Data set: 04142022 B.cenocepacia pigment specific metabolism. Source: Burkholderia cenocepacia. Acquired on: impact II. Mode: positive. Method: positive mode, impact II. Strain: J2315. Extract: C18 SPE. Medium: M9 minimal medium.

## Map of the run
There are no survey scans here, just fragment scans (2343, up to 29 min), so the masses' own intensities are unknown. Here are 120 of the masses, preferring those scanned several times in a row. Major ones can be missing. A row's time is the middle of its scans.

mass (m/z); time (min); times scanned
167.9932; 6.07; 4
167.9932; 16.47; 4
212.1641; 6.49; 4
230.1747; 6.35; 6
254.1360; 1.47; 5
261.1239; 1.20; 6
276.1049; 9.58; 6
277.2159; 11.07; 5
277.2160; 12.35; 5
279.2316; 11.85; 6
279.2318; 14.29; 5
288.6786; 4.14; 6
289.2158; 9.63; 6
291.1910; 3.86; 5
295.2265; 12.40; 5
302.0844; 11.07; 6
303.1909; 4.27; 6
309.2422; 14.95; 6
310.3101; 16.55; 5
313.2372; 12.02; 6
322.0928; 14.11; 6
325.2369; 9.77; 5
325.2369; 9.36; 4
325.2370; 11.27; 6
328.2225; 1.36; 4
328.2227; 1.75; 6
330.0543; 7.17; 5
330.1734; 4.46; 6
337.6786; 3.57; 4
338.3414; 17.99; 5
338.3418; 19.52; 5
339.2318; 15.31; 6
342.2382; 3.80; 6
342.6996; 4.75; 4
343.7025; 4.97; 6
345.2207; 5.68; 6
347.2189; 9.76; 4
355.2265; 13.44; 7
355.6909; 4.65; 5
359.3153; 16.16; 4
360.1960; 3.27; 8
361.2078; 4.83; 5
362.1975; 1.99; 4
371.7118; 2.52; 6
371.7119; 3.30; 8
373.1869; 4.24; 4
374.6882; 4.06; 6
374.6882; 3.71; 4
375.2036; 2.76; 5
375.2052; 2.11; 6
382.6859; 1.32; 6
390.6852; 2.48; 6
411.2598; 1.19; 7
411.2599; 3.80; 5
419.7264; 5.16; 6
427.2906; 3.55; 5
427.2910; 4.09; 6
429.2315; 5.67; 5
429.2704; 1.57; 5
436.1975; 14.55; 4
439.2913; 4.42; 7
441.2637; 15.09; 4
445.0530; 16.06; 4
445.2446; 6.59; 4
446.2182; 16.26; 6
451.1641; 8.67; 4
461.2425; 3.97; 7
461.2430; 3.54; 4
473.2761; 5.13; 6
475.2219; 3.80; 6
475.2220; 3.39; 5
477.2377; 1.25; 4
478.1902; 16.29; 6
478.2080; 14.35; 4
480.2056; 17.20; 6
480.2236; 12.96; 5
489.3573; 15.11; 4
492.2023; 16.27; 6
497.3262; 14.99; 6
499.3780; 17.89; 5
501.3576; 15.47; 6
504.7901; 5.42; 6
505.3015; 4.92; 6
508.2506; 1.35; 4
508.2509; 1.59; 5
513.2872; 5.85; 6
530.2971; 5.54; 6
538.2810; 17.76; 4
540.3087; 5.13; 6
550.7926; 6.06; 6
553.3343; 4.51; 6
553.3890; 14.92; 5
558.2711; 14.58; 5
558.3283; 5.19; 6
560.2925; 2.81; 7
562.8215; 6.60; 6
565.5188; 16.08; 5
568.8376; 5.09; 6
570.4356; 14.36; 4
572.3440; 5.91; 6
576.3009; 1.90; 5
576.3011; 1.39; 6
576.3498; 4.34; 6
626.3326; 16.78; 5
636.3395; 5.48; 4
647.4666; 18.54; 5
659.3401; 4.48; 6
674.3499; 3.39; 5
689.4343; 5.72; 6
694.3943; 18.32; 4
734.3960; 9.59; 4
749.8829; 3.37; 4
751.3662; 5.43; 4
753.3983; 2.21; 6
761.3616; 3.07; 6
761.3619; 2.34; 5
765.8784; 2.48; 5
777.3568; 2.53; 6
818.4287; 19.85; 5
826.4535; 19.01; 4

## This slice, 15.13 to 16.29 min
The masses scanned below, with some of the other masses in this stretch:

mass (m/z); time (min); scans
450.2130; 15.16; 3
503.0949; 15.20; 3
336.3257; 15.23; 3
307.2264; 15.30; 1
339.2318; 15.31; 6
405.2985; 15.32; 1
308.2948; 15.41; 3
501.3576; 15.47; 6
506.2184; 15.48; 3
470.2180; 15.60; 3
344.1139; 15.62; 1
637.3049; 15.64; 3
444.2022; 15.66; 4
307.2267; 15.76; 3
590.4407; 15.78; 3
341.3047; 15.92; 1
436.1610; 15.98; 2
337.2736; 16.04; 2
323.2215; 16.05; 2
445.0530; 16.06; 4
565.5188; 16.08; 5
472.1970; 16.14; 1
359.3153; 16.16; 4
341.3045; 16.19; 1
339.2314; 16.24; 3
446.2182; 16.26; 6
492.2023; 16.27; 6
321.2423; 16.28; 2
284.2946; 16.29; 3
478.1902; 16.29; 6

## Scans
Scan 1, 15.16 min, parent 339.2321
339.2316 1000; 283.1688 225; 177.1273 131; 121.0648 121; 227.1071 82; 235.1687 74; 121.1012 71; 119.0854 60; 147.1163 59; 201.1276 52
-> Ion formula probably C23H31O2+.
Annotated peaks: 119.0854 = C9H11+; 121.0648 = C8H9O+; 121.1012 = C9H13+; 147.1163 = C11H15+; 177.1273 = C12H17O+; 201.1276 = C14H17O+; 235.1687 = C15H23O2+; 283.1688 = C19H23O2+ (loss of C4H8); 339.2316 = precursor

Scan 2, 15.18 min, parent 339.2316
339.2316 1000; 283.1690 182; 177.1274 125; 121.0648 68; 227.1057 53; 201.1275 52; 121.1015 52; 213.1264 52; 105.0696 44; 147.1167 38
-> Ion formula probably C23H31O2+.
Annotated peaks: 105.0696 = C8H9+; 121.0648 = C8H9O+; 121.1015 = C9H13+; 147.1167 = C11H15+; 177.1274 = C12H17O+; 201.1275 = C14H17O+; 213.1264 = C15H17O+; 227.1057 = C15H15O2+; 283.1690 = C19H23O2+ (loss of C4H8); 339.2316 = precursor

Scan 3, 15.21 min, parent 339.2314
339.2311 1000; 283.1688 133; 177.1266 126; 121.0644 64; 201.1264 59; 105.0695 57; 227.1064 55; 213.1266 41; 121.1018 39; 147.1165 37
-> Ion formula probably C23H31O2+.
Annotated peaks: 105.0695 = C8H9+; 121.0644 = C8H9O+; 121.1018 = C9H13+; 147.1165 = C11H15+; 177.1266 = C12H17O+; 201.1264 = C14H17O+; 213.1266 = C15H17O+; 227.1064 = C15H15O2+; 283.1688 = C19H23O2+ (loss of C4H8); 339.2311 = precursor

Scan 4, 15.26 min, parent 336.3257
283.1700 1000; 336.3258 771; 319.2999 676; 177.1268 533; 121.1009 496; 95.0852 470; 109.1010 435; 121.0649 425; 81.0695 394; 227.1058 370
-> Ion formula probably C22H42NO+. The call may need more than this one scan.
Annotated peaks: 81.0695 = C6H9+; 95.0852 = C7H11+; 109.1010 = C8H13+; 121.0649 = C8H9O+; 121.1009 = C9H13+; 177.1268 = C12H17O+; 319.2999 = C22H39O+ (loss of NH3); 336.3258 = precursor

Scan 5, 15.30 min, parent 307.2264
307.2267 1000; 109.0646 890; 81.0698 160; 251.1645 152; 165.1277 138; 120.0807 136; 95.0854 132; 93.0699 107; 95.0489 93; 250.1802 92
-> Level 4: C19H31O3+.
Annotated peaks: 81.0698 = C6H9+; 93.0699 = C7H9+; 95.0489 = C6H7O+; 95.0854 = C7H11+; 109.0646 = C7H9O+; 165.1277 = C11H17O+; 251.1645 = C15H23O3+ (loss of C4H8); 307.2267 = precursor

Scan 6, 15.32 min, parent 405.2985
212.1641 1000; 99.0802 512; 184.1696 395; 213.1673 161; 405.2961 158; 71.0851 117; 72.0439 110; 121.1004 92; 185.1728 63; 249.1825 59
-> Small ions: 121.1004 C9H13+, 99.0802 C6H11O+, 72.0439 C3H6NO+, 71.0851 C5H11+. No confident formula. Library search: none.

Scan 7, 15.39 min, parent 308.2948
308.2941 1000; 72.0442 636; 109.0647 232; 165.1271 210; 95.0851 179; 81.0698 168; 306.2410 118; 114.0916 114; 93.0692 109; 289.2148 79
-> Formula only (level 4): C20H37NO, [M+H]+.
Annotated peaks: 72.0442 = C3H6NO+; 81.0698 = C6H9+; 93.0692 = C7H9+; 95.0851 = C7H11+; 109.0647 = C7H9O+; 114.0916 = C6H12NO+; 165.1271 = C11H17O+; 308.2941 = precursor

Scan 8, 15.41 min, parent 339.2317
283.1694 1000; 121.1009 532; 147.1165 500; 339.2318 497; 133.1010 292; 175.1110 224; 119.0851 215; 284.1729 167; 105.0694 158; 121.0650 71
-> Composition C23H31O2+; not identified further.
Annotated peaks: 105.0694 = C8H9+; 119.0851 = C9H11+; 121.0650 = C8H9O+; 121.1009 = C9H13+; 133.1010 = C10H13+; 147.1165 = C11H15+; 175.1110 = C12H15O+; 283.1694 = C19H23O2+ (loss of C4H8); 339.2318 = precursor

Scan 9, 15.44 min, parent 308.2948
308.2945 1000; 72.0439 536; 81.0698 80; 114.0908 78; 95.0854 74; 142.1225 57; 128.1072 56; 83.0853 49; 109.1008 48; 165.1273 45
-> Ion formula probably C20H38NO+. The call may need more than this one scan.
Annotated peaks: 72.0439 = C3H6NO+; 81.0698 = C6H9+; 83.0853 = C6H11+; 95.0854 = C7H11+; 109.1008 = C8H13+; 114.0908 = C6H12NO+; 128.1072 = C7H14NO+; 142.1225 = C8H16NO+; 165.1273 = C11H17O+; 308.2945 = precursor

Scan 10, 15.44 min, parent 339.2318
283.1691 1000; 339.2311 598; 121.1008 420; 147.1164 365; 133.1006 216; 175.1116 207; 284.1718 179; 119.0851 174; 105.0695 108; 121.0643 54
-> Composition C23H31O2+; not identified further.
Annotated peaks: 105.0695 = C8H9+; 119.0851 = C9H11+; 121.0643 = C8H9O+; 121.1008 = C9H13+; 133.1006 = C10H13+; 147.1164 = C11H15+; 175.1116 = C12H15O+; 283.1691 = C19H23O2+ (loss of C4H8); 339.2311 = precursor

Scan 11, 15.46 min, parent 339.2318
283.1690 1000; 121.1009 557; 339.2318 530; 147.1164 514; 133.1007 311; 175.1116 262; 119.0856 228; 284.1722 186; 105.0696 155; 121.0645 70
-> Composition C23H31O2+; not identified further.
Annotated peaks: 105.0696 = C8H9+; 119.0856 = C9H11+; 121.0645 = C8H9O+; 121.1009 = C9H13+; 133.1007 = C10H13+; 147.1164 = C11H15+; 175.1116 = C12H15O+; 283.1690 = C19H23O2+ (loss of C4H8); 339.2318 = precursor

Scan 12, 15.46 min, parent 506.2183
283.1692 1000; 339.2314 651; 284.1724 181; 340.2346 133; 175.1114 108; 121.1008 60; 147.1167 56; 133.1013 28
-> Small ions: 147.1167 C11H15+, 121.1008 C9H13+. No confident formula. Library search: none.

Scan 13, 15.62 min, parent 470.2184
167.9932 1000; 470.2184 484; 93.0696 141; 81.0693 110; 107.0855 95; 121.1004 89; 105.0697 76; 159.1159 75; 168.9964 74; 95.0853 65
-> Small ions: 159.1159 C12H15+, 121.1004 C9H13+, 107.0855 C8H11+, 105.0697 C8H9+, 95.0853 C7H11+, 93.0696 C7H9+, 81.0693 C6H9+. No confident formula. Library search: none.

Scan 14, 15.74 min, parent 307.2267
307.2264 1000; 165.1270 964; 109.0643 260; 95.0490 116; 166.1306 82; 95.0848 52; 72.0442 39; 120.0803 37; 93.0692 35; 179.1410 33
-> Composition C19H31O3+; not identified further.
Annotated peaks: 95.0490 = C6H7O+; 95.0848 = C7H11+; 109.0643 = C7H9O+; 165.1270 = C11H17O+; 307.2264 = precursor

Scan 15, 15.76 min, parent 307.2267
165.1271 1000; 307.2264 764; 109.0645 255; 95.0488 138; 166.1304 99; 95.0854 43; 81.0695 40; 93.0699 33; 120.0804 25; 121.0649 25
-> Composition C19H31O3+; not identified further.
Annotated peaks: 95.0488 = C6H7O+; 95.0854 = C7H11+; 109.0645 = C7H9O+; 165.1271 = C11H17O+; 307.2264 = precursor

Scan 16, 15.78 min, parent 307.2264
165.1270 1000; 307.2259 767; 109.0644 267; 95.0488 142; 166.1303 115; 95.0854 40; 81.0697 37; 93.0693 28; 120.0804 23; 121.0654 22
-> Composition C19H31O3+; not identified further.
Annotated peaks: 95.0488 = C6H7O+; 109.0644 = C7H9O+; 165.1270 = C11H17O+; 307.2259 = precursor

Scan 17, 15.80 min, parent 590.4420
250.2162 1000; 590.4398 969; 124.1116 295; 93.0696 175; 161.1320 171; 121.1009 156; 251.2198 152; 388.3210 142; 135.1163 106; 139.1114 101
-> Candidate ion formulas, none certain: C35H60NO6+ 0.62. Assuming C35H60NO6+: fragment formulas: 388.3210 C25H42NO2+, 250.2162 C16H28NO+, 161.1320 C12H17+, 139.1114 C9H15O+, 135.1163 C10H15+, 121.1009 C9H13+, 93.0696 C7H9+. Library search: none.

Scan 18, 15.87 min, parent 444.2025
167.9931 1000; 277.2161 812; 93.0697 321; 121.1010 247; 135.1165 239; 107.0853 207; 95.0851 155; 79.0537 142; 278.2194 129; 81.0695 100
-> Small ions: 135.1165 C10H15+, 121.1010 C9H13+, 107.0853 C8H11+, 95.0851 C7H11+, 93.0697 C7H9+, 81.0695 C6H9+, 79.0537 C6H7+. No confident formula. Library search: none.

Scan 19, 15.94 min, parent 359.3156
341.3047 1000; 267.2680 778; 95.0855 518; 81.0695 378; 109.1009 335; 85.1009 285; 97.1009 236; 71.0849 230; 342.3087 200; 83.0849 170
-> [M+H]+ of C21H42O4. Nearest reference: MG 18:0; the fit is partial. Branching and the place of the chain on the backbone are not determined. Compound class: monoacylglycerol.
Annotated peaks: 71.0849 = C5H11+; 81.0695 = C6H9+; 83.0849 = C6H11+; 85.1009 = C6H13+; 95.0855 = C7H11+; 97.1009 = C7H13+; 109.1009 = C8H13+; 267.2680 = C18H35O+ (loss of C3H8O3); 341.3047 = C21H41O3+ (loss of H2O)

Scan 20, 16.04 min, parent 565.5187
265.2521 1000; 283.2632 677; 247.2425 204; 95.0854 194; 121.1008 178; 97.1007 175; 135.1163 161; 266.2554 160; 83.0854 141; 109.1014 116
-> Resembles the [M+H]+ spectrum of DG 36:2 (m/z 621.5453); the precursor differs by -C3H4O. (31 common, 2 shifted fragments) Formula C36H68O4, [M+H]+. The link is tentative.
Annotated peaks: 83.0854 = C6H11+; 95.0854 = C7H11+; 97.1007 = C7H13+; 109.1014 = C8H13+; 121.1008 = C9H13+; 135.1163 = C10H15+; 265.2521 = C18H33O+; 283.2632 = C18H35O2+

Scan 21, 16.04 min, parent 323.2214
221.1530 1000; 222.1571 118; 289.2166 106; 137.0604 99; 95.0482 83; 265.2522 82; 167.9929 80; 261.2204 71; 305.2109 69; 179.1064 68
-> Ion formula probably C19H31O4+.
Annotated peaks: 95.0482 = C6H7O+; 179.1064 = C11H15O2+; 221.1530 = C14H21O2+; 261.2204 = C18H29O+ (loss of CH2O3); 305.2109 = C19H29O3+ (loss of H2O)

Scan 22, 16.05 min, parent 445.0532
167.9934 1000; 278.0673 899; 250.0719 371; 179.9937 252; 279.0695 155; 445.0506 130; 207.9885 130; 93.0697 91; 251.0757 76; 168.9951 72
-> Small ions: 93.0697 C7H9+. No confident formula. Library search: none.

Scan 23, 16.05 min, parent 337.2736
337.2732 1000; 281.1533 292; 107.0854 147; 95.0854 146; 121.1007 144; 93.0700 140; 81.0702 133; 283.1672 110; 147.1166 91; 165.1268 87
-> Composition C21H37O3+; not identified further.
Annotated peaks: 81.0702 = C6H9+; 93.0700 = C7H9+; 95.0854 = C7H11+; 107.0854 = C8H11+; 121.1007 = C9H13+; 147.1166 = C11H15+; 165.1268 = C11H17O+; 337.2732 = precursor

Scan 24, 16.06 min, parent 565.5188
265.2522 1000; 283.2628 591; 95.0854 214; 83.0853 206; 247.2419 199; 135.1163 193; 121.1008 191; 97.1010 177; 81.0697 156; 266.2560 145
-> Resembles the [M+H]+ spectrum of DG 36:2 (m/z 621.5453); the precursor differs by -C3H4O. (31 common, 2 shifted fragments) Likely C36H68O4, observed as [M+H]+. The scaffold is a hypothesis.
Annotated peaks: 81.0697 = C6H9+; 83.0853 = C6H11+; 95.0854 = C7H11+; 97.1010 = C7H13+; 121.1008 = C9H13+; 135.1163 = C10H15+; 247.2419 = C18H31+; 265.2522 = C18H33O+; 283.2628 = C18H35O2+

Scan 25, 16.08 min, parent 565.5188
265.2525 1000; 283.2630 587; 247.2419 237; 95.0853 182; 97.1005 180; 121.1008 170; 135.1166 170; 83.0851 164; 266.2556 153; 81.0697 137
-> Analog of DG 36:2; mass difference -56.0262, -C3H4O. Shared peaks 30, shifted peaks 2. So [M+H]+ of C36H68O4. The link is tentative.
Annotated peaks: 81.0697 = C6H9+; 83.0851 = C6H11+; 95.0853 = C7H11+; 97.1005 = C7H13+; 121.1008 = C9H13+; 135.1166 = C10H15+; 247.2419 = C18H31+; 265.2525 = C18H33O+; 283.2630 = C18H35O2+

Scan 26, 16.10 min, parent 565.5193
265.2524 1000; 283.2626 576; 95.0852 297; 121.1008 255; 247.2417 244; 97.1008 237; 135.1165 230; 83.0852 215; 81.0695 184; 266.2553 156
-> Composition C36H69O4+; not identified further.
Annotated peaks: 81.0695 = C6H9+; 83.0852 = C6H11+; 95.0852 = C7H11+; 97.1008 = C7H13+; 121.1008 = C9H13+; 135.1165 = C10H15+; 247.2417 = C18H31+; 265.2524 = C18H33O+; 283.2626 = C18H35O2+

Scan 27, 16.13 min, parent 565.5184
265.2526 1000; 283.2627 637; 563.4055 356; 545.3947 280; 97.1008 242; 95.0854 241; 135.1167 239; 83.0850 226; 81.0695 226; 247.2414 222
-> Composition C36H69O4+; not identified further. Class: Fatty Acyls.
Annotated peaks: 81.0695 = C6H9+; 83.0850 = C6H11+; 95.0854 = C7H11+; 97.1008 = C7H13+; 135.1167 = C10H15+; 247.2414 = C18H31+; 265.2526 = C18H33O+; 283.2627 = C18H35O2+

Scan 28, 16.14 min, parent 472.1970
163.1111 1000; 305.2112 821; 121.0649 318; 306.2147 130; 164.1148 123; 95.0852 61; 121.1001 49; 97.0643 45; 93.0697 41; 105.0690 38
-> Small ions: 163.1111 C11H15O+, 121.0649 C8H9O+, 95.0852 C7H11+. No confident formula. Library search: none.

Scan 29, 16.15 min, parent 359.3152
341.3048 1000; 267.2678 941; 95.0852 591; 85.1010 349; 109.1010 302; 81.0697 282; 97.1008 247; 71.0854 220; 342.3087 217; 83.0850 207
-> [M+H]+ of MG 18:0, C21H42O4; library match, given at the level the spectrum supports. Belongs to monoacylglycerol.
Annotated peaks: 71.0854 = C5H11+; 81.0697 = C6H9+; 83.0850 = C6H11+; 85.1010 = C6H13+; 95.0852 = C7H11+; 97.1008 = C7H13+; 109.1010 = C8H13+; 267.2678 = C18H35O+ (loss of C3H8O3); 341.3048 = C21H41O3+ (loss of H2O)

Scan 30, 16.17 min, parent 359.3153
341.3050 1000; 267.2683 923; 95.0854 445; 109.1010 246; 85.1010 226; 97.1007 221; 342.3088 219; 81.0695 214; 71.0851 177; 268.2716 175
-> Level 3: C21H42O4 | [M+H]+ | MG 18:0 or isomer. Belongs to monoacylglycerol.
Annotated peaks: 71.0851 = C5H11+; 81.0695 = C6H9+; 85.1010 = C6H13+; 95.0854 = C7H11+; 97.1007 = C7H13+; 109.1010 = C8H13+; 267.2683 = C18H35O+ (loss of C3H8O3); 341.3050 = C21H41O3+ (loss of H2O)

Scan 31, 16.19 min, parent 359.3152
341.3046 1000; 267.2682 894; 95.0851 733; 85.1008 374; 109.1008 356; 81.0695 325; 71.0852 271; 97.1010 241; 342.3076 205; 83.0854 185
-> C21H42O4, seen as [M+H]+: MG 18:0. Compound class: monoacylglycerol.
Annotated peaks: 71.0852 = C5H11+; 81.0695 = C6H9+; 83.0854 = C6H11+; 85.1008 = C6H13+; 95.0851 = C7H11+; 97.1010 = C7H13+; 109.1008 = C8H13+; 267.2682 = C18H35O+ (loss of C3H8O3); 341.3046 = C21H41O3+ (loss of H2O)

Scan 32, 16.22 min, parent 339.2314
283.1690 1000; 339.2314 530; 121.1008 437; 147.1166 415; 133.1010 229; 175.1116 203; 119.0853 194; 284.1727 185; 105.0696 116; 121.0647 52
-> Composition C23H31O2+; not identified further.
Annotated peaks: 105.0696 = C8H9+; 119.0853 = C9H11+; 121.0647 = C8H9O+; 121.1008 = C9H13+; 133.1010 = C10H13+; 147.1166 = C11H15+; 175.1116 = C12H15O+; 283.1690 = C19H23O2+ (loss of C4H8); 339.2314 = precursor

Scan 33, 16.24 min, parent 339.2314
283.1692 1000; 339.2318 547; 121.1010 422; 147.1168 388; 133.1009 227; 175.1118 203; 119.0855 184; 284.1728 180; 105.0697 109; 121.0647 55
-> Composition C23H31O2+; not identified further.
Annotated peaks: 105.0697 = C8H9+; 119.0855 = C9H11+; 121.0647 = C8H9O+; 121.1010 = C9H13+; 133.1009 = C10H13+; 147.1168 = C11H15+; 175.1118 = C12H15O+; 283.1692 = C19H23O2+ (loss of C4H8); 339.2318 = precursor

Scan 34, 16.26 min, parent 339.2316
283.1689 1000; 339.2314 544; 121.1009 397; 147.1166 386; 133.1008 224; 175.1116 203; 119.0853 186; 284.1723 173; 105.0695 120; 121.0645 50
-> Composition C23H31O2+; not identified further.
Annotated peaks: 105.0695 = C8H9+; 119.0853 = C9H11+; 121.0645 = C8H9O+; 121.1009 = C9H13+; 133.1008 = C10H13+; 147.1166 = C11H15+; 175.1116 = C12H15O+; 283.1689 = C19H23O2+ (loss of C4H8); 339.2314 = precursor

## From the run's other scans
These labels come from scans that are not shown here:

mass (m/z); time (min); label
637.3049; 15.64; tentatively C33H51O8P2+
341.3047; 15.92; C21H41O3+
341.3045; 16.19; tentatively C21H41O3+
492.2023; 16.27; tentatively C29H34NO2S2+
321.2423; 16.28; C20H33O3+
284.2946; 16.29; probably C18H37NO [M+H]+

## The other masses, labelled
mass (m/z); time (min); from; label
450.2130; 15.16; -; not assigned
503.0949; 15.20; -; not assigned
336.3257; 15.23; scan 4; tentatively C22H42NO+
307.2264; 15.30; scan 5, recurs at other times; C19H31O3+ (perhaps background, or a peak's tail)
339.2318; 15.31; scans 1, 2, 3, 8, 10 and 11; tentatively C23H31O2+
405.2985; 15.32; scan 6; not assigned
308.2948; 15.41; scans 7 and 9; probably C20H37NO [M+H]+
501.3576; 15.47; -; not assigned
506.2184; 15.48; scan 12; not assigned
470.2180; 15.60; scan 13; not assigned
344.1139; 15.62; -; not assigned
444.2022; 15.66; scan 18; not assigned
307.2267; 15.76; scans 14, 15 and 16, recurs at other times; C19H31O3+ (perhaps background, or a peak's tail)
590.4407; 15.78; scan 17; not assigned
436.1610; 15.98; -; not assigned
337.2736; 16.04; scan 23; C21H37O3+
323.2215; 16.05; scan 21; tentatively C19H31O4+
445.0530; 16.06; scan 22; not assigned
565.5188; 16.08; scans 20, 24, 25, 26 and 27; probably C36H68O4 [M+H]+
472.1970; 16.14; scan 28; not assigned
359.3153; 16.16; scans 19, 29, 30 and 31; putatively MG 18:0, C21H42O4 [M+H]+
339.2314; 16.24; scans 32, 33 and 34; C23H31O2+
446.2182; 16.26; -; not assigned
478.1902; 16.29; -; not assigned